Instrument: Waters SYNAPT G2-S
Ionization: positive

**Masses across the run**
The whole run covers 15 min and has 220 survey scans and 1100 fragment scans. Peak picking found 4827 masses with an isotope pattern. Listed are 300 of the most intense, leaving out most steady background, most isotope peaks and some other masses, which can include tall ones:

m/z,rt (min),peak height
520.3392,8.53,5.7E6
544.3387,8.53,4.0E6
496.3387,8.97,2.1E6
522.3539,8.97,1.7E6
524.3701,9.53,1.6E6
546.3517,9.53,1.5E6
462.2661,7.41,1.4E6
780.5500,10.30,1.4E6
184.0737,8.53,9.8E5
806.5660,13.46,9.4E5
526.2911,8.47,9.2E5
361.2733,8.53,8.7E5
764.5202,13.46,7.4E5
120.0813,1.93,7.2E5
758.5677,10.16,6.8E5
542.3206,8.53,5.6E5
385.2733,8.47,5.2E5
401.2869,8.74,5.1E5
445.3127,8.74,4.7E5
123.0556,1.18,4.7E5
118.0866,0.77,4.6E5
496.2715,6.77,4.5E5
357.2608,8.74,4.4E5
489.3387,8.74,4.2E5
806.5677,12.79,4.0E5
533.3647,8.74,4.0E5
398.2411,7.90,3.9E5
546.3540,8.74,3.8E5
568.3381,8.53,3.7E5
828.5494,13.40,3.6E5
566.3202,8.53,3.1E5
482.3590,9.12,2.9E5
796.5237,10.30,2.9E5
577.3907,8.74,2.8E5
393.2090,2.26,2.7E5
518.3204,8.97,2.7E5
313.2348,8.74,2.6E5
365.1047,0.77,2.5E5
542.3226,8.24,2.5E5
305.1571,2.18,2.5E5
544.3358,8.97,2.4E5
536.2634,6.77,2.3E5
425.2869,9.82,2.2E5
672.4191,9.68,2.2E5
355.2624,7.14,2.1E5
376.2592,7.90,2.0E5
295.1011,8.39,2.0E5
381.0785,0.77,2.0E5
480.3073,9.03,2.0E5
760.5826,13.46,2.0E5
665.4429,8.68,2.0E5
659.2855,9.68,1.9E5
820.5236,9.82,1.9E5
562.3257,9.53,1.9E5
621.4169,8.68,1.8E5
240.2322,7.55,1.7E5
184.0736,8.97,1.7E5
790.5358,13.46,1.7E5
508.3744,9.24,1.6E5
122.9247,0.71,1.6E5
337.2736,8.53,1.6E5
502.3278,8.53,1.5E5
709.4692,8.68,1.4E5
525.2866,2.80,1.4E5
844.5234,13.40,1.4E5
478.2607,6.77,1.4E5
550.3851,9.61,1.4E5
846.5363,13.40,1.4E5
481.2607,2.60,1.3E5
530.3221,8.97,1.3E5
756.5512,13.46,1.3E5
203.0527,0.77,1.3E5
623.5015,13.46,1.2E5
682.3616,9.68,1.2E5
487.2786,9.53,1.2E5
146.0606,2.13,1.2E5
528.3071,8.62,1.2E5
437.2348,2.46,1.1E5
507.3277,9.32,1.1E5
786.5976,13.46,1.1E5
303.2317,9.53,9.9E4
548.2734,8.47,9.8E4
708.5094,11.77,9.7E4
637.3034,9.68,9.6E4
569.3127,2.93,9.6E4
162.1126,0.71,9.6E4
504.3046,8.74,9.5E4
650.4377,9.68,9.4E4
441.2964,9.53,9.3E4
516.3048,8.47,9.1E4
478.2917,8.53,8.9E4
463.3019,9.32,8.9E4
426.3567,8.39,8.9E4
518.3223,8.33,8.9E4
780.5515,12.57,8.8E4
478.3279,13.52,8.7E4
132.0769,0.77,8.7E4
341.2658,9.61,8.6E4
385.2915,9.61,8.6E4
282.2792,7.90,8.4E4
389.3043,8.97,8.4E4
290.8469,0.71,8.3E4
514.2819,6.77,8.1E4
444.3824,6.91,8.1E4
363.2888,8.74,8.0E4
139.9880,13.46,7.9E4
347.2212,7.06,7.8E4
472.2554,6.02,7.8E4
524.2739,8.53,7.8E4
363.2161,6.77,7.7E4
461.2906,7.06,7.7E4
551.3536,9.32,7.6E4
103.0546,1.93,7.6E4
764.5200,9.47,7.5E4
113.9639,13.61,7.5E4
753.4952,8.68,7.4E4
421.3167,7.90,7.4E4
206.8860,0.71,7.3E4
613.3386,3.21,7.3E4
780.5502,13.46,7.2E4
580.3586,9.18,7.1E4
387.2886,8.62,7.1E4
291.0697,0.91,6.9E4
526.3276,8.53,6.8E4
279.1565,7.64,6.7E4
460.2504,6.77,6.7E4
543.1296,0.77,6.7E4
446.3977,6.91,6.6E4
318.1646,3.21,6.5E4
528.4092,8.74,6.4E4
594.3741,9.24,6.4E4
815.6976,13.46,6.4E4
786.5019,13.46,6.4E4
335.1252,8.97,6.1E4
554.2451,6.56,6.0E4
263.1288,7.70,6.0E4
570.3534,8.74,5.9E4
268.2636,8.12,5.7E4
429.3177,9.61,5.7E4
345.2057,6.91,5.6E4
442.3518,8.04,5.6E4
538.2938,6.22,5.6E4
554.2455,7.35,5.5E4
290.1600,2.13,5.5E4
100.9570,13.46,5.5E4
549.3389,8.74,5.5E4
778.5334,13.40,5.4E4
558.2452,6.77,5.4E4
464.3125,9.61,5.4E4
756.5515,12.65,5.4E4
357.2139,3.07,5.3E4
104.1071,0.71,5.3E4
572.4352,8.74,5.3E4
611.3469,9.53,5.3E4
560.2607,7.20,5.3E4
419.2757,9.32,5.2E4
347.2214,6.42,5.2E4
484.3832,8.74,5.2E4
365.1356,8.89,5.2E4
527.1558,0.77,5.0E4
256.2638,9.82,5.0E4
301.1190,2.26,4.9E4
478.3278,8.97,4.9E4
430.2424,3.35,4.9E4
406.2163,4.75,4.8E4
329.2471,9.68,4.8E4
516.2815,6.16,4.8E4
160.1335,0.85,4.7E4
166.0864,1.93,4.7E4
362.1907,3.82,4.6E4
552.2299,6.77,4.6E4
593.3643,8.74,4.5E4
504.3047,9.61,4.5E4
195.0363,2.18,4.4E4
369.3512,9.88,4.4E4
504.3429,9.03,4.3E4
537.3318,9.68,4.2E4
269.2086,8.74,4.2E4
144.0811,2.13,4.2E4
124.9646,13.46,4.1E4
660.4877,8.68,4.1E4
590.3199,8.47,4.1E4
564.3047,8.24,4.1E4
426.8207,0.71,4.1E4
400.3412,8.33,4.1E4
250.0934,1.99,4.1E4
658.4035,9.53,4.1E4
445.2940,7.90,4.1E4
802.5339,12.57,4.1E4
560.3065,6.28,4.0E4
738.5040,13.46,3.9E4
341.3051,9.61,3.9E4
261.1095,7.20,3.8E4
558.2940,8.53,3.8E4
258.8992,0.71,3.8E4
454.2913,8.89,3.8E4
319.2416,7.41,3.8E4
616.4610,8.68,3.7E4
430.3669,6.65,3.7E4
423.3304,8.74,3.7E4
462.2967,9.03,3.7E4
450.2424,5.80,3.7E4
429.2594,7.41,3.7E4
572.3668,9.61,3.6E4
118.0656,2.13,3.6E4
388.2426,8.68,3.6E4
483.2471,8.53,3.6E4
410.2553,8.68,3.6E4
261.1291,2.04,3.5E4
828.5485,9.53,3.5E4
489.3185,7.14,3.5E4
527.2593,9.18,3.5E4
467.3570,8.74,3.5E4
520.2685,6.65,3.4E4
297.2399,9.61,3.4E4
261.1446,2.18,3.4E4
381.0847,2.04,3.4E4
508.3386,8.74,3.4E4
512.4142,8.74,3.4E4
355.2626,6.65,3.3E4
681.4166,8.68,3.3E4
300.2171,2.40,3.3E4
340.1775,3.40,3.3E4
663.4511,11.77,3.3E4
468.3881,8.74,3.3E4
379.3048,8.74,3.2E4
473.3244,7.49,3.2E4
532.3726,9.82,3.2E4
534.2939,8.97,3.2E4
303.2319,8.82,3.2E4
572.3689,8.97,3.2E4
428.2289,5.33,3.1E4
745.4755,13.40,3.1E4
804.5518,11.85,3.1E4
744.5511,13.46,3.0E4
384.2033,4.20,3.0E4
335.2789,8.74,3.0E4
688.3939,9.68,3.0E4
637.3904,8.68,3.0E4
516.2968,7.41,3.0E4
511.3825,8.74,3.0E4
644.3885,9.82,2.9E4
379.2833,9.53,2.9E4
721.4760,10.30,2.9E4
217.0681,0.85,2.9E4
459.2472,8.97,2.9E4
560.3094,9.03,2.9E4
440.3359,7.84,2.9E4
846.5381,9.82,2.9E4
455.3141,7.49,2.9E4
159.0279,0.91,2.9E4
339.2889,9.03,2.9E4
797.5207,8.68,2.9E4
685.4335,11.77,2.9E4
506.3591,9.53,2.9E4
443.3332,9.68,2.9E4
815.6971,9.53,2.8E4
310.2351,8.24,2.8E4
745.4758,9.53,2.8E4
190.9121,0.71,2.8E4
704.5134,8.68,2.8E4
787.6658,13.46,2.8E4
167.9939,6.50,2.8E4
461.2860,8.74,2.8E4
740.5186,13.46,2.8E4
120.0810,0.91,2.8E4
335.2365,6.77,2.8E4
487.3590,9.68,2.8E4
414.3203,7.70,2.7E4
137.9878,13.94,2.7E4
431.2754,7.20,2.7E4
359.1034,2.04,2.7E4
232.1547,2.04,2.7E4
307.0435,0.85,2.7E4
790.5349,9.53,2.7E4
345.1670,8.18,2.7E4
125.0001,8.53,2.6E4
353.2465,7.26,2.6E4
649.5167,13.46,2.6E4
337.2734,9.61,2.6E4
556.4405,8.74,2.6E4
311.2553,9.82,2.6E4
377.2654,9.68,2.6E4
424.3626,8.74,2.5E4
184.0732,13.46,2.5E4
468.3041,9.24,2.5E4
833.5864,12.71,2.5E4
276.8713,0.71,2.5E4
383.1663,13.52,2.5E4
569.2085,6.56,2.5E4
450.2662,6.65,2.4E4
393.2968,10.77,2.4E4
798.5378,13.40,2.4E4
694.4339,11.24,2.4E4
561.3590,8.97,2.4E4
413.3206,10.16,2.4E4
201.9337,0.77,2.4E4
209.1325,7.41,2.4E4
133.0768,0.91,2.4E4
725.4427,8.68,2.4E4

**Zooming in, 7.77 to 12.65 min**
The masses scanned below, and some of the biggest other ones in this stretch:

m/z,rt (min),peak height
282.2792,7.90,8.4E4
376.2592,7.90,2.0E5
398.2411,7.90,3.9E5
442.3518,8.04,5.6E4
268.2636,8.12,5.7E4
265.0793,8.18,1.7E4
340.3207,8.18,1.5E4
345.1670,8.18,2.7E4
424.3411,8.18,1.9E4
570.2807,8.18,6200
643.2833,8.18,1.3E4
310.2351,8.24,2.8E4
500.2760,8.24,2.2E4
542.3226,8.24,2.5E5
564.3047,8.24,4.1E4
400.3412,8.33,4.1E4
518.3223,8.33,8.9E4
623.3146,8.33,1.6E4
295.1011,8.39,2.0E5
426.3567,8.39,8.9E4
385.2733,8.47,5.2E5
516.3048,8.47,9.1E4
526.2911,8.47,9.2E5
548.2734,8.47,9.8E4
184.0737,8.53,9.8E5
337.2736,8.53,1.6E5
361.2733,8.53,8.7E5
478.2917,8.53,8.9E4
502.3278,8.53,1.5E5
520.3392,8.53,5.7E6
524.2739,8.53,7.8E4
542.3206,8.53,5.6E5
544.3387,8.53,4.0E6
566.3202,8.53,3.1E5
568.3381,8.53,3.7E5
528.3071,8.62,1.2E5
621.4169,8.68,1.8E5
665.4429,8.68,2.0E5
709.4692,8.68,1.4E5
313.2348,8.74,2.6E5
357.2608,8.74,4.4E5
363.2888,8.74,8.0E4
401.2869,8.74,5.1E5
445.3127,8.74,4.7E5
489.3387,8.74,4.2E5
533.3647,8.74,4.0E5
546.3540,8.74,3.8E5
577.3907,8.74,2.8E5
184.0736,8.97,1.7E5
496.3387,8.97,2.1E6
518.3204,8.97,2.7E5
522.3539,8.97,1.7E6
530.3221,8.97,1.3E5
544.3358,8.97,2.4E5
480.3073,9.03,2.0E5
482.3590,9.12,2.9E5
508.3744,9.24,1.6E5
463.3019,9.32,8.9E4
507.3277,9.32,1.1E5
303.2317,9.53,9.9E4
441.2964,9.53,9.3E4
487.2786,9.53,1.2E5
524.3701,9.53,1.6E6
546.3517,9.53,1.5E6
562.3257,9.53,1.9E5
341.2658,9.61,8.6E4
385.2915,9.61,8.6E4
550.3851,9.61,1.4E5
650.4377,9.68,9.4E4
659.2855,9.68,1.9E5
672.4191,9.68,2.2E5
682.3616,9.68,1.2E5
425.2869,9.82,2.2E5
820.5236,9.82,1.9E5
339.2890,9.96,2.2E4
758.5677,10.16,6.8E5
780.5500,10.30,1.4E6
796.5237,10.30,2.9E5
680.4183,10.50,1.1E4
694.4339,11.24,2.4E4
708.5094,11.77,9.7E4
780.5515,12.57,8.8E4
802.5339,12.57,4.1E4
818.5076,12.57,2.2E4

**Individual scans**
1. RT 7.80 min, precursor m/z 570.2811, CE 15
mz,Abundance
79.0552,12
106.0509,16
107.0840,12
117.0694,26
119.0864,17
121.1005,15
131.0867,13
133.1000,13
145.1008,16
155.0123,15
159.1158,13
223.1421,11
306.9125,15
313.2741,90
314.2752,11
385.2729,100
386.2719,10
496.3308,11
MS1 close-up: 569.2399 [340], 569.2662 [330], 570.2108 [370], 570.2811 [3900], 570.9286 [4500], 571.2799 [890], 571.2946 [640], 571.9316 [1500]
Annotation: Best ion formula, uncertain: C28H45NO9P+. Confidence 0.85. Class: Glycerophospholipids. The spectrum may be mixed.
Assigned peaks:
  313.2741 = C19H37O3+
  145.1008 = C11H13+
  131.0867 = C10H11+
  121.1005 = C9H13+
  119.0864 = C9H11+
  117.0694 = C9H9+
  106.0509 = C3H8NO3+
  79.0552 = C6H7+

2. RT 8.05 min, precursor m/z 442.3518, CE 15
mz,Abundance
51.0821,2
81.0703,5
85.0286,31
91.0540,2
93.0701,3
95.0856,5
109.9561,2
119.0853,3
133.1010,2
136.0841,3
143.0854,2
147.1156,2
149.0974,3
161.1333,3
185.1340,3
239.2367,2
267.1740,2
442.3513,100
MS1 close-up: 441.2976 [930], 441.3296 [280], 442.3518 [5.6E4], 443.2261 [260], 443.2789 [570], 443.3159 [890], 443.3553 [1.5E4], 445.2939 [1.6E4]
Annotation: [M+H]+ of CAR 18:1;O, C25H47NO5 (rule-based lipid annotation). The places of the oxygens and of any double bond are not determined.
Assigned peaks:
  442.3513 = C25H48NO5+ precursor
  239.2367 = C16H31O+
  161.1333 = C12H17+
  149.0974 = C10H13O+
  143.0854 = C11H11+
  133.1010 = C10H13+
  119.0853 = C9H11+
  95.0856 = C7H11+
  93.0701 = C7H9+
  91.0540 = C7H7+
  85.0286 = C4H5O2+
  81.0703 = C6H9+

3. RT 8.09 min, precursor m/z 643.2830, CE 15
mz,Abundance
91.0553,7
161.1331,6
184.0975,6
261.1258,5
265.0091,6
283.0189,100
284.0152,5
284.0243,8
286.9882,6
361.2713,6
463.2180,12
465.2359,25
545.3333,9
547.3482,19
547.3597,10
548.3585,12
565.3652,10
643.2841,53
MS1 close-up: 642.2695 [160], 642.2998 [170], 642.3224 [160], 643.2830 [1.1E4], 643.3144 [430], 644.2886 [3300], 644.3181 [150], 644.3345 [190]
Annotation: A weak lead: LPI 20:4, C29H49O12P, [M+Na]+. Confidence 0.63.
Assigned peaks:
  643.2841 = C29H49NaO12P+ precursor
  361.2713 = C21H38NaO3+
  283.0189 = C6H13NaO9P+
  265.0091 = C6H11NaO8P+
  161.1331 = C12H17+
  91.0553 = C7H7+

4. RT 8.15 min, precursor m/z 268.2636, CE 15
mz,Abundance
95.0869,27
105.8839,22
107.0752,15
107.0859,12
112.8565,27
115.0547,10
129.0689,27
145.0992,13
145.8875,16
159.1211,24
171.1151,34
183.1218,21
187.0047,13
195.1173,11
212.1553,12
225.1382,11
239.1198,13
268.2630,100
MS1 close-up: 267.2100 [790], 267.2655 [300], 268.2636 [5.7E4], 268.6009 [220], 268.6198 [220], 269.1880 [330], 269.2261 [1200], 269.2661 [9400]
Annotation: No confident match or formula.

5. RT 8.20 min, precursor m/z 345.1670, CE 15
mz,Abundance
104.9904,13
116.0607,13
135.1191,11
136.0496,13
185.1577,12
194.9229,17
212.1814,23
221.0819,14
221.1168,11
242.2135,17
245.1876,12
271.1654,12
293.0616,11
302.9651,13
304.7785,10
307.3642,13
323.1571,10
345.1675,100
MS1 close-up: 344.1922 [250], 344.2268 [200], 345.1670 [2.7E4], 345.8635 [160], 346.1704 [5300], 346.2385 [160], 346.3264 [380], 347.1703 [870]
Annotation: Best ion formula, uncertain: C18H26NaO5+. This scan alone may not settle the call.

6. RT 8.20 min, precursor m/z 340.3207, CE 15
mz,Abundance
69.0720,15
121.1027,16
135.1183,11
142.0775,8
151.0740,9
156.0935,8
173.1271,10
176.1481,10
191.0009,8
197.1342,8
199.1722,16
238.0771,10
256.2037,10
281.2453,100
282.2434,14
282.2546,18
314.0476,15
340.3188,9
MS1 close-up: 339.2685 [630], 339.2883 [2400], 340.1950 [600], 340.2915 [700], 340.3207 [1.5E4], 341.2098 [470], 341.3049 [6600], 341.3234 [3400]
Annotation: Unassigned.

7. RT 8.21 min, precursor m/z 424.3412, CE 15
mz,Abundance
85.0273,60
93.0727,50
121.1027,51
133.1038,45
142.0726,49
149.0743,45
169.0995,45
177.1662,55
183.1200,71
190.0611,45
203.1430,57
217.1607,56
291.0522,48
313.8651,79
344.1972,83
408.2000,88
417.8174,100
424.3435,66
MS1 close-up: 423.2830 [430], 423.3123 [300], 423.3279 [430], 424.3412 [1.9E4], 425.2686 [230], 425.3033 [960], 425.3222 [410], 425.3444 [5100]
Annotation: Composition C25H46NO4+; not identified further. This scan alone may not settle the call. Some main peaks are unassigned, so the spectrum may be mixed.

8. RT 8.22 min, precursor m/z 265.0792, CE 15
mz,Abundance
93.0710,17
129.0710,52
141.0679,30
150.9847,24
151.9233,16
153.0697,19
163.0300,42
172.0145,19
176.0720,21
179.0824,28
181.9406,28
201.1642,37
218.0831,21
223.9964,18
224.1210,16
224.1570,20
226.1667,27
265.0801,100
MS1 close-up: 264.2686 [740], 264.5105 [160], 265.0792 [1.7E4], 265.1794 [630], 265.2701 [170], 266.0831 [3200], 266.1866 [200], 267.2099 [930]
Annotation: Not annotated.

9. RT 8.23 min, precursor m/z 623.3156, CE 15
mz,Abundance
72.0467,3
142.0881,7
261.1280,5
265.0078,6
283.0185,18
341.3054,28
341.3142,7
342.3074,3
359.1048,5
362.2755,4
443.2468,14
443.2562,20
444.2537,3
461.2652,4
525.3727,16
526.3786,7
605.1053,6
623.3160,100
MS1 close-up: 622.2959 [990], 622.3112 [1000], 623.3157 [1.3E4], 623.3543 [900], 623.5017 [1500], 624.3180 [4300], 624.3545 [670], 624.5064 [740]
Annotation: Probably LPI 18:0, C27H53O12P, as [M+Na]+. This scan alone may not settle the call. Confidence 0.71.
Assigned peaks:
  623.3160 = C27H53NaO12P+ precursor
  461.2652 = C21H43NaO7P+ (C6H10O5 lost)
  443.2562 = C21H41NaO6P+ (C6H12O6 lost)
  341.3054 = C21H41O3+
  283.0185 = C6H13NaO9P+
  265.0078 = C6H11NaO8P+
  261.1280 = C19H17O+

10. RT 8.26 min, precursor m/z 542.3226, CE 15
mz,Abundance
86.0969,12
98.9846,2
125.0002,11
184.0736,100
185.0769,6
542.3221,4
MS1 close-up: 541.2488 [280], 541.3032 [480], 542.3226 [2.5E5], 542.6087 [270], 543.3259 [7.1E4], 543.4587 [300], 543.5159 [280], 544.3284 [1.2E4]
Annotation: Composition C28H49NO7P+; not identified further. Confidence 1.00. Class: Glycerophospholipids.
Assigned peaks:
  542.3221 = C28H49NO7P+ precursor
  184.0736 = C5H15NO4P+
  125.0002 = C2H6O4P+
  86.0969 = C5H12N+

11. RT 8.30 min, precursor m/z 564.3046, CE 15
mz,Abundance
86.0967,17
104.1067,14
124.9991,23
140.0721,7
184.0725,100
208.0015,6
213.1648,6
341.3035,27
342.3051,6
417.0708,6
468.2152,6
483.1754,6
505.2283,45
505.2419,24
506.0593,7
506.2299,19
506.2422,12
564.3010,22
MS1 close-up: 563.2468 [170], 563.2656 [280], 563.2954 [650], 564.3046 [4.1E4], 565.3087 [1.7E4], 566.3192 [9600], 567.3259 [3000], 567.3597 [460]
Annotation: Best ion formula, uncertain: C28H48NNaO7P+. Confidence 0.61.
Assigned peaks:
  564.3010 = C28H48NNaO7P+ precursor
  506.2422 = C25H40NaO7P+•
  213.1648 = C16H21+
  104.1067 = C5H14NO+
  86.0967 = C5H12N+

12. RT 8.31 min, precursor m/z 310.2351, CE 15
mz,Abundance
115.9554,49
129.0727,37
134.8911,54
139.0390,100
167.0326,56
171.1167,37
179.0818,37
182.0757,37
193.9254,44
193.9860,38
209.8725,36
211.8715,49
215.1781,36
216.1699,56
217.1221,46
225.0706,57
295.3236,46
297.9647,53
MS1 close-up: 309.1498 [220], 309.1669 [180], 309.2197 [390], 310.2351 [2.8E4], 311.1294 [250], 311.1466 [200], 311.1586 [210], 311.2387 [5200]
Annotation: Not annotated.

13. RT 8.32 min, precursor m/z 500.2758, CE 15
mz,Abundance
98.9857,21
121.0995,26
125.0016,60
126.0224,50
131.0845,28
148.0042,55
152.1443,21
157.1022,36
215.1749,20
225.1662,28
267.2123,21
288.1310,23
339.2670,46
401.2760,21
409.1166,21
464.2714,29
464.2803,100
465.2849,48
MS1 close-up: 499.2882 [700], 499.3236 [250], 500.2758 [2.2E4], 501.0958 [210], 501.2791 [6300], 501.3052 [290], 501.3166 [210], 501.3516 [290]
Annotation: Best ion formula, uncertain: C25H43NO7P+. This scan alone may not settle the call.

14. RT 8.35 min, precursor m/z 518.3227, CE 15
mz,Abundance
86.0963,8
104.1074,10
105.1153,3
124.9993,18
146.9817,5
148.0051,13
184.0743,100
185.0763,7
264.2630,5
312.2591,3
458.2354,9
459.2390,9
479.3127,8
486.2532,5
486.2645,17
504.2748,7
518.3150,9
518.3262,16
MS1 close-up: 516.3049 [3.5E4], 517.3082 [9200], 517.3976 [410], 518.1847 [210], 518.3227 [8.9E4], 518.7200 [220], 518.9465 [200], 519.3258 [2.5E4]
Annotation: Ion C26H49NO7P+, likely [M+H]+ of C26H48NO7P; structure open. Confidence 0.76. Class: Glycerophospholipids.
Assigned peaks:
  518.3262 = C26H49NO7P+ precursor
  479.3127 = C24H48O7P+ (C2HN lost)
  184.0743 = C5H15NO4P+
  124.9993 = C2H6O4P+
  104.1074 = C5H14NO+
  86.0963 = C5H12N+

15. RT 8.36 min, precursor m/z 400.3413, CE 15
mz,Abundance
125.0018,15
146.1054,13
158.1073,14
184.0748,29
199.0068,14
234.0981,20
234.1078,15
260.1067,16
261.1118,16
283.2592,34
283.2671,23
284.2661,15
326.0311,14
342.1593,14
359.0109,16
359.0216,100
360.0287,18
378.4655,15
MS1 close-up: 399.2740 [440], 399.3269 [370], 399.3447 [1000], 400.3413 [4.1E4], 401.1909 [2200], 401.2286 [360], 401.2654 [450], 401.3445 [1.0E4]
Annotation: Best ion formula, uncertain: C23H46NO4+. Some main peaks are unassigned, so the spectrum may be mixed.

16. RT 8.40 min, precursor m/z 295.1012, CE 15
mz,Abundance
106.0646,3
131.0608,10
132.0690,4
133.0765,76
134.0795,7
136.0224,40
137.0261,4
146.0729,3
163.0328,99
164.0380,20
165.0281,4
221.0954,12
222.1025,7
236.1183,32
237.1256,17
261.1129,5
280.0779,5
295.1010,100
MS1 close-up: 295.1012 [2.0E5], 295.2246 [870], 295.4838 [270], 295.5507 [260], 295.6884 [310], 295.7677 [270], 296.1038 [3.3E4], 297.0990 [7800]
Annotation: Best ion formula, uncertain: C16H15N4S+. Confidence 0.69.
Assigned peaks:
  295.1010 = C16H15N4S+ precursor
  261.1129 = C16H13N4+ (H2S lost)
  237.1256 = C15H15N3+•
  236.1183 = C15H14N3+ (CHNS lost)
  222.1025 = C14H12N3+ (C2H3NS lost)
  221.0954 = C14H11N3+•
  163.0328 = C8H7N2S+ (C8H8N2 lost)
  136.0224 = C7H6NS+ (C9H9N3 lost)
  133.0765 = C8H9N2+ (C8H6N2S lost)
  131.0608 = C8H7N2+ (C8H8N2S lost)

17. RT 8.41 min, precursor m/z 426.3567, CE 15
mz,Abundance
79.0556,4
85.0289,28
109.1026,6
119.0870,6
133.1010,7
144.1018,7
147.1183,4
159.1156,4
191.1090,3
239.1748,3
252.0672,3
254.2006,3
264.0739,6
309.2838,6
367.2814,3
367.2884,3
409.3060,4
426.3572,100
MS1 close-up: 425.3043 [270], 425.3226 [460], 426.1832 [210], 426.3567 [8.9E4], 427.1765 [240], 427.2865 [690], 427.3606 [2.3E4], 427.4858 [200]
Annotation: Composition C25H48NO4+; not identified further. This scan alone may not settle the call.

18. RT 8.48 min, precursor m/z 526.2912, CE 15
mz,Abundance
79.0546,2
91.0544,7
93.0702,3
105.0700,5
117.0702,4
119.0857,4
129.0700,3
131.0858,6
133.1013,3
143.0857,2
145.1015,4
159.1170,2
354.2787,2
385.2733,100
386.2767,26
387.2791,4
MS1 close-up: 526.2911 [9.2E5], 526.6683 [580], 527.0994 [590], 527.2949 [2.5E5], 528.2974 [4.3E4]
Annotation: lysophosphatidylethanolamine; LPE 22:6; C27H44NO7P; [M+H]+. Double-bond position and branching are not determined.
Assigned peaks:
  131.0858 = C10H11+
  119.0857 = C9H11+
  117.0702 = C9H9+
  105.0700 = C8H9+
  91.0544 = C7H7+

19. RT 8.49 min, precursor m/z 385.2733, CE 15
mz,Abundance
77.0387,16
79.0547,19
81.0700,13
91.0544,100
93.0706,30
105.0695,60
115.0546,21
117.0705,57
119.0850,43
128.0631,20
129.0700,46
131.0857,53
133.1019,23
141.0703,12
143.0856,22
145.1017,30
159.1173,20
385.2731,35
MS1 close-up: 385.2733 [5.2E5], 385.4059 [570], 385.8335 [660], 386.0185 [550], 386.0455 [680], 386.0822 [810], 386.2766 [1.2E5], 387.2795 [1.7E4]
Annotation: Composition C25H37O3+; not identified further. Confidence 1.00.
Assigned peaks:
  385.2731 = C25H37O3+ precursor
  159.1173 = C12H15+
  145.1017 = C11H13+
  143.0856 = C11H11+
  141.0703 = C11H9+
  133.1019 = C10H13+
  131.0857 = C10H11+
  129.0700 = C10H9+
  128.0631 = C10H8+•
  119.0850 = C9H11+
  117.0705 = C9H9+
  115.0546 = C9H7+
  105.0695 = C8H9+
  93.0706 = C7H9+
  91.0544 = C7H7+
  81.0700 = C6H9+
  79.0547 = C6H7+
  77.0387 = C6H5+

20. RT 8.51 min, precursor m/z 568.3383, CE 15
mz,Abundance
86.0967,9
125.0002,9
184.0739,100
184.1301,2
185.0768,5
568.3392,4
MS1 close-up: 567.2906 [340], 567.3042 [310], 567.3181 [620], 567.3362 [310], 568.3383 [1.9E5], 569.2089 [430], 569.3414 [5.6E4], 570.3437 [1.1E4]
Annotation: Probably LPC 22:6, C30H50NO7P, as [M+H]+. Confidence 0.83.
Assigned peaks:
  568.3392 = C30H51NO7P+ precursor
  184.0739 = C5H15NO4P+
  125.0002 = C2H6O4P+
  86.0967 = C5H12N+

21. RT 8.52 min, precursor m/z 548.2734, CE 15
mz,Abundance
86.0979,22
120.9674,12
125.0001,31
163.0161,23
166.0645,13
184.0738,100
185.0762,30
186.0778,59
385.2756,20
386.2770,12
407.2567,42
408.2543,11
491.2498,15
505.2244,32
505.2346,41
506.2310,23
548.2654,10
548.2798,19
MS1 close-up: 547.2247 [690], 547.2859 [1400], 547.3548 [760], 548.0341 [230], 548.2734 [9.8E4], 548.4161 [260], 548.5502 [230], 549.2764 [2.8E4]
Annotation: Elutes with scan 18, and the two masses fit one molecule, C27H44NO7P, as [M+H]+ there and [M+Na]+ here. The ion is then C27H44NNaO7P+.
Assigned peaks:
  548.2798 = C27H44NNaO7P+ precursor
  506.2310 = C24H38NNaO7P+ (C3H6 lost)
  505.2346 = C25H39NaO7P+ (C2H5N lost)
  408.2543 = C26H34NO3+
  385.2756 = C25H37O3+ (C2H7NNaO4P lost)
  166.0645 = C12H8N+

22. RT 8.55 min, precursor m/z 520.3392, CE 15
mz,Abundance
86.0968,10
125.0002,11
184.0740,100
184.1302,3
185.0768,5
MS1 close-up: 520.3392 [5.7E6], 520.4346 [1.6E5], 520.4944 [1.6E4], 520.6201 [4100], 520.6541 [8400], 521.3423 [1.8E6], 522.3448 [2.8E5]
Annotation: Probably LPC 18:2, C26H50NO7P, as [M+H]+. Confidence 0.84.
Assigned peaks:
  184.0740 = C5H15NO4P+
  125.0002 = C2H6O4P+
  86.0968 = C5H12N+

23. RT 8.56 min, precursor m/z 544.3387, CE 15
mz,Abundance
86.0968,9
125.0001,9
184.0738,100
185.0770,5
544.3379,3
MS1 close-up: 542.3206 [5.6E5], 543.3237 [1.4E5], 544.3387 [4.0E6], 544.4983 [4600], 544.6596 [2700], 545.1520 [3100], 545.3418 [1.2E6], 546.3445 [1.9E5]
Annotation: A weak lead: LPC 20:4, C28H50NO7P, [M+H]+. Confidence 0.53.
Assigned peaks:
  544.3379 = C28H51NO7P+ precursor
  184.0738 = C5H15NO4P+
  125.0001 = C2H6O4P+
  86.0968 = C5H12N+

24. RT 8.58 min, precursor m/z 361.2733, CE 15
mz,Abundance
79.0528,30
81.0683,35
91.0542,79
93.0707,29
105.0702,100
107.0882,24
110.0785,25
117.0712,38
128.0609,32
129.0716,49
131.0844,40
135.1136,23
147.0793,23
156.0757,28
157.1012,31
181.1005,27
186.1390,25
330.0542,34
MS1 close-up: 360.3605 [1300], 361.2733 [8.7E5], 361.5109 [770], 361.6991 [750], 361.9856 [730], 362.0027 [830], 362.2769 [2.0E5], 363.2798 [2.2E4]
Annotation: Composition C23H37O3+; not identified further. This scan alone may not settle the call.

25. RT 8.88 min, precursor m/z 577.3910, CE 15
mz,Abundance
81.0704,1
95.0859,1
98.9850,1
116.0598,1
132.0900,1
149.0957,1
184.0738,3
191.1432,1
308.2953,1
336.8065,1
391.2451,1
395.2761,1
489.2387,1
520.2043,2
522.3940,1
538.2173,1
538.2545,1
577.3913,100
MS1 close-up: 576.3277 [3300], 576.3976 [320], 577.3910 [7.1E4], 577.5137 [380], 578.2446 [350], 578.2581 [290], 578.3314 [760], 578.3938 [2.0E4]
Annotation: Not annotated.

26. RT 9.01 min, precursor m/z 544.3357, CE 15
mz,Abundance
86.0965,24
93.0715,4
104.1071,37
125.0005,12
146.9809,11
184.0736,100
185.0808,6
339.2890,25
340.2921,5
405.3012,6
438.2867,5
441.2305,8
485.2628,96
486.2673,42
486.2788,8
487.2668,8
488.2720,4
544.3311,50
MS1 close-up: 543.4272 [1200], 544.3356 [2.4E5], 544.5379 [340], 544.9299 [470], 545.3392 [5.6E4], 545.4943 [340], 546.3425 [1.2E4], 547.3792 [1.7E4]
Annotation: Composition C26H52NNaO7P+; not identified further. Confidence 1.00. Class: Glycerophospholipids.
Assigned peaks:
  485.2628 = C23H43NaO7P+ (C3H9N lost)
  405.3012 = C25H41O4+
  185.0808 = C9H13O4+
  104.1071 = C5H14NO+
  86.0965 = C5H12N+

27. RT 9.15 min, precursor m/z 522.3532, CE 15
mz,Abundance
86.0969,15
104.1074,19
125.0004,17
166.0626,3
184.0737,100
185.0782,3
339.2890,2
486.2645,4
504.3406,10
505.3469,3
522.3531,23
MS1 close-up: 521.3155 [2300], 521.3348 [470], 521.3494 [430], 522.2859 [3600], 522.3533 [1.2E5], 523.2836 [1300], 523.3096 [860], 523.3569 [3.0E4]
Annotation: Comes out with scan 26, and the two masses fit one molecule, C26H52NO7P, as [M+Na]+ there and [M+H]+ here. [M+H]+ of LPC 18:1, C26H52NO7P (rule-based lipid annotation).
Assigned peaks:
  522.3531 = C26H53NO7P+ precursor
  184.0737 = C5H15NO4P+
  125.0004 = C2H6O4P+
  104.1074 = C5H14NO+
  86.0969 = C5H12N+

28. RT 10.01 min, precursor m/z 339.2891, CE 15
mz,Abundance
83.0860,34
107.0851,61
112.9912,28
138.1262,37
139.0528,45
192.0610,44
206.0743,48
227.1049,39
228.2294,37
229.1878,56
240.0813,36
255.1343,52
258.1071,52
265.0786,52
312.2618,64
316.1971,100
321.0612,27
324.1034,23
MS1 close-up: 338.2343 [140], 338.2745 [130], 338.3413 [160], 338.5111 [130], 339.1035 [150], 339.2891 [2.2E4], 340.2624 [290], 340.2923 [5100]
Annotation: No confident match or formula.

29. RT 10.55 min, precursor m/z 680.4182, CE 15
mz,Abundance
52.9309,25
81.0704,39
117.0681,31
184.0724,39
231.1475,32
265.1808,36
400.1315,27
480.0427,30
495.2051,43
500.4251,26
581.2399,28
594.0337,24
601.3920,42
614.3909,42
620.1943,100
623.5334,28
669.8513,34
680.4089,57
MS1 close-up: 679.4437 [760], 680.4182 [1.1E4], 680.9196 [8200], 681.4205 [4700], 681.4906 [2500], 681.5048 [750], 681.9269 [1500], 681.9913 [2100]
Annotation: Not annotated. The spectrum may be mixed.

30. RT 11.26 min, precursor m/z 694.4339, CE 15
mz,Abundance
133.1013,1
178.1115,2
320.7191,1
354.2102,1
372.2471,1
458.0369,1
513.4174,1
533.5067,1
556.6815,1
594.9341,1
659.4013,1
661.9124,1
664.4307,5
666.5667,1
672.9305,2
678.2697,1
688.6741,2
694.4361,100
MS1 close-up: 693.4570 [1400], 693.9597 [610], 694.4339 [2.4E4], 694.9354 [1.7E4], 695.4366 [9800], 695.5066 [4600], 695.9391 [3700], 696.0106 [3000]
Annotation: Mass differences fit H2O + NH3 to 659.4013.

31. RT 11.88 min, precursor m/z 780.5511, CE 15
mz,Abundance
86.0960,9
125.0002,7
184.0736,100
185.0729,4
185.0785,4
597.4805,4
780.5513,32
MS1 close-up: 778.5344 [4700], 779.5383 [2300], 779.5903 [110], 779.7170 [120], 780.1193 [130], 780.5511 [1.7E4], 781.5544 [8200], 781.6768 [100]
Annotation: phosphatidylcholine; PC 36:5; C44H78NO8P; [M+H]+. Sum composition; the individual chains are not resolved.
Assigned peaks:
  780.5513 = C44H79NO8P+ precursor
  184.0736 = C5H15NO4P+
  125.0002 = C2H6O4P+
  86.0960 = C5H12N+

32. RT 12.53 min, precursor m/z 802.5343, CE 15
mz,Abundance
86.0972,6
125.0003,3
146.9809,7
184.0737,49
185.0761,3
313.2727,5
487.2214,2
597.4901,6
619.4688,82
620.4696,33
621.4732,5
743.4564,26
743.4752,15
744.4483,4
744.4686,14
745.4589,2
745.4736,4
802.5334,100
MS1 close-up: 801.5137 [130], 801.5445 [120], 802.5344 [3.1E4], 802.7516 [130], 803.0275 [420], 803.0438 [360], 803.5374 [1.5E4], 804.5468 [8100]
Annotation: This mass peaks at the same time as that of scan 31, and the two masses fit one molecule, C44H78NO8P, as [M+H]+ there and [M+Na]+ here. So this ion is probably C44H78NNaO8P+.
Assigned peaks:
  802.5334 = C44H78NNaO8P+ precursor
  744.4686 = C41H70NaO8P+•
  597.4901 = C39H65O4+
  86.0972 = C5H12N+

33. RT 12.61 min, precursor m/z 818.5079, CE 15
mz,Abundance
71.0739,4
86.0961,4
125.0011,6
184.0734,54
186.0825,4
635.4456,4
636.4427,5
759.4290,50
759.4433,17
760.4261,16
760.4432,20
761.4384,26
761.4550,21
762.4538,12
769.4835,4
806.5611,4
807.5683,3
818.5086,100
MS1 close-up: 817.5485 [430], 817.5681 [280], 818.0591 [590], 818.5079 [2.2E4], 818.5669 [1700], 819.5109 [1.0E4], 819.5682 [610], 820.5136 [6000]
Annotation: This mass peaks at the same time as that of scan 31, and together they fit one molecule, C44H78NO8P, as [M+H]+ there and [M+K]+ here. [M+K]+ of PC 36:5, C44H78NO8P. Another ion of the same compound would help confirm this. Confidence 0.91.
Assigned peaks:
  818.5086 = C44H78KNO8P+ precursor
  761.4550 = C41H71KO8P+ (C3H7N lost)
  761.4384 = C40H69KNO8P+•
  760.4432 = C41H70KO8P+•
  86.0961 = C5H12N+

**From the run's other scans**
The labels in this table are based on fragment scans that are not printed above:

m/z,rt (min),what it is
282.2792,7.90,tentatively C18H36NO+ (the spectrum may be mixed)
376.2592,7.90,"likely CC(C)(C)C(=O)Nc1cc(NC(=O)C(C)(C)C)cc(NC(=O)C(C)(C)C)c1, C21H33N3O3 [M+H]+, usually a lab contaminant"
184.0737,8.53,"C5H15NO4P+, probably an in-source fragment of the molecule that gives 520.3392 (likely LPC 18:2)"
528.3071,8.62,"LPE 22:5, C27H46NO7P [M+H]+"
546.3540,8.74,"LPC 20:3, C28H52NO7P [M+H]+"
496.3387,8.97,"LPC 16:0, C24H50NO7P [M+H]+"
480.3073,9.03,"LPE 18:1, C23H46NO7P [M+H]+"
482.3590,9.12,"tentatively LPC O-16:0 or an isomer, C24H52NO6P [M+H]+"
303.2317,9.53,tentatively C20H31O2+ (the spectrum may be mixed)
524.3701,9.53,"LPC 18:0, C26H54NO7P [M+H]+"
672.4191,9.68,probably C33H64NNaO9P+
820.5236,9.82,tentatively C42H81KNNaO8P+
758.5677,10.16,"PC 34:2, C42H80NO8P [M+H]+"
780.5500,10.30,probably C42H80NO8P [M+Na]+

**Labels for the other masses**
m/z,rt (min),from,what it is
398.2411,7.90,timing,"probably [M+Na]+ of the molecule that gives 376.2592 (C21H33N3O3), usually a lab contaminant"
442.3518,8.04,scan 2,"CAR 18:1;O, C25H47NO5 [M+H]+"
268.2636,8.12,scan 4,unknown
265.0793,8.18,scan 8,unknown
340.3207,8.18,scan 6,unknown
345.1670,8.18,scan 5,tentatively C18H26NaO5+
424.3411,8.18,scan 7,probably C25H46NO4+ (the spectrum may be mixed)
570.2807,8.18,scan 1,tentatively C28H45NO9P+ (the spectrum may be mixed)
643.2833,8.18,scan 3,"tentatively LPI 20:4, C29H49O12P [M+Na]+"
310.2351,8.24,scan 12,unknown
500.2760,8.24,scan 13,tentatively C25H43NO7P+
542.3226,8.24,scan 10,C28H49NO7P+
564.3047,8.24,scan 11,tentatively C28H48NNaO7P+
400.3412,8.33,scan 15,tentatively C23H46NO4+ (the spectrum may be mixed)
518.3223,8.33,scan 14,probably C26H48NO7P [M+H]+
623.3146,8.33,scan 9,"likely LPI 18:0, C27H53O12P [M+Na]+"
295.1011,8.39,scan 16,tentatively C16H15N4S+
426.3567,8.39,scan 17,probably C25H48NO4+
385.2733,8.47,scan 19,C25H37O3+
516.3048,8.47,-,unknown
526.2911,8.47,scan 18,"LPE 22:6, C27H44NO7P [M+H]+"
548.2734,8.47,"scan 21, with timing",probably [M+Na]+ of the molecule that gives 526.2911 (LPE 22:6)
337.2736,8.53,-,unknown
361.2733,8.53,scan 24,probably C23H37O3+
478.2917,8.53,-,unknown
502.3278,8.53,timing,probably [M+H-H2O]+ of the molecule that gives 520.3392 (likely LPC 18:2)
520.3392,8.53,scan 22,"likely LPC 18:2, C26H50NO7P [M+H]+"
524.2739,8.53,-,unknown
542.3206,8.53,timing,probably [M+Na]+ of the molecule that gives 520.3392 (likely LPC 18:2)
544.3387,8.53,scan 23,"tentatively LPC 20:4, C28H50NO7P [M+H]+"
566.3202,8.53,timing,probably [M+Na]+ of the molecule that gives 544.3387 (tentatively LPC 20:4)
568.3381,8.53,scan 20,"likely LPC 22:6, C30H50NO7P [M+H]+"
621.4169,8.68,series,"likely a PEG-type polymer or detergent, one of a series with steps of C2H4O"
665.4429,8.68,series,"likely a PEG-type polymer or detergent, one of a series with steps of C2H4O"
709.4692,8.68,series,"likely a PEG-type polymer or detergent, one of a series with steps of C2H4O"
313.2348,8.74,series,"likely a PEG-type polymer or detergent, one of a series with steps of C2H4O"
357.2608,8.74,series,"likely a PEG-type polymer or detergent, one of a series with steps of C2H4O"
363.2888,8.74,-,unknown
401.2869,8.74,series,"likely a PEG-type polymer or detergent, one of a series with steps of C2H4O"
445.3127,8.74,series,"likely a PEG-type polymer or detergent, one of a series with steps of C2H4O"
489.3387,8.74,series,"likely a PEG-type polymer or detergent, one of a series with steps of C2H4O"
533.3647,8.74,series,"likely a PEG-type polymer or detergent, one of a series with steps of C2H4O"
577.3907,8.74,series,"likely a PEG-type polymer or detergent, one of a series with steps of C2H4O"
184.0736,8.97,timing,probably an in-source fragment of the molecule that gives 522.3539 (LPC 18:1)
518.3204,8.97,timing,probably [M+Na]+ of the molecule that gives 496.3387 (LPC 16:0)
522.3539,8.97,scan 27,"LPC 18:1, C26H52NO7P [M+H]+"
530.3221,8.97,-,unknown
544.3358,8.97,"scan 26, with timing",probably [M+Na]+ of the molecule that gives 522.3539 (LPC 18:1)
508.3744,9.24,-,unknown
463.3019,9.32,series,"likely a PEG-type polymer or detergent, one of a series with steps of C2H4O"
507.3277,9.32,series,"likely a PEG-type polymer or detergent, one of a series with steps of C2H4O"
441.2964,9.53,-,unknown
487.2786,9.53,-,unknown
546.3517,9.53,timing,probably [M+Na]+ of the molecule that gives 524.3701 (LPC 18:0)
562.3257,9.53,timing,probably [M+K]+ of the molecule that gives 524.3701 (LPC 18:0)
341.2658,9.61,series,"likely a PEG-type polymer or detergent, one of a series with steps of C2H4O"
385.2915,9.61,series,"likely a PEG-type polymer or detergent, one of a series with steps of C2H4O"
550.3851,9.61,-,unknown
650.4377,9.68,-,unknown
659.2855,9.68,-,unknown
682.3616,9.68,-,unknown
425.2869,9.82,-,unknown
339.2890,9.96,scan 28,unknown
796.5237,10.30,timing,probably [M+K]+ of the molecule that gives 780.5500 (C42H80NO8P)
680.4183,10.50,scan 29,unknown
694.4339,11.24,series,"likely a PEG-type polymer or detergent, one of a series with steps of C2H4O"
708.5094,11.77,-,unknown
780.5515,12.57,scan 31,"PC 36:5, C44H78NO8P [M+H]+"
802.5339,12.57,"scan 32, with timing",probably [M+Na]+ of the molecule that gives 780.5515 (PC 36:5)
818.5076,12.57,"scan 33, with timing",probably [M+K]+ of the molecule that gives 780.5515 (PC 36:5)

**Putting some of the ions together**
- At 7.90 min, 2 masses probably come from one molecule, likely CC(C)(C)C(=O)Nc1cc(NC(=O)C(C)(C)C)cc(NC(=O)C(C)(C)C)c1 (C21H33N3O3), usually a lab contaminant: 376.2592 [M+H]+ and 398.2411 [M+Na]+.
- At 8.47 min, 2 masses probably come from one molecule, LPE 22:6 (C27H44NO7P): 526.2911 [M+H]+ and 548.2734 [M+Na]+.
- At 8.53 min, 4 masses probably come from one molecule, likely LPC 18:2 (C26H50NO7P): 520.3392 [M+H]+, 542.3206 [M+Na]+, 502.3278 [M+H-H2O]+ and 184.0737 fragment.
- At 8.53 min, 2 masses probably come from one molecule, tentatively LPC 20:4 (C28H50NO7P): 544.3387 [M+H]+ and 566.3202 [M+Na]+.
- At 8.97 min, 3 masses probably come from one molecule, LPC 18:1 (C26H52NO7P): 522.3539 [M+H]+, 544.3358 [M+Na]+ and 184.0736 fragment.
- At 8.97 min, 2 masses probably come from one molecule, LPC 16:0 (C24H50NO7P): 496.3387 [M+H]+ and 518.3204 [M+Na]+.
- At 9.53 min, 3 masses probably come from one molecule, LPC 18:0 (C26H54NO7P): 524.3701 [M+H]+, 546.3517 [M+Na]+ and 562.3257 [M+K]+.
- At 10.30 min, 2 masses probably come from one molecule, C42H80NO8P: 780.5500 [M+Na]+ and 796.5237 [M+K]+.
- At 12.57 min, 3 masses probably come from one molecule, PC 36:5 (C44H78NO8P): 780.5515 [M+H]+, 802.5339 [M+Na]+ and 818.5076 [M+K]+.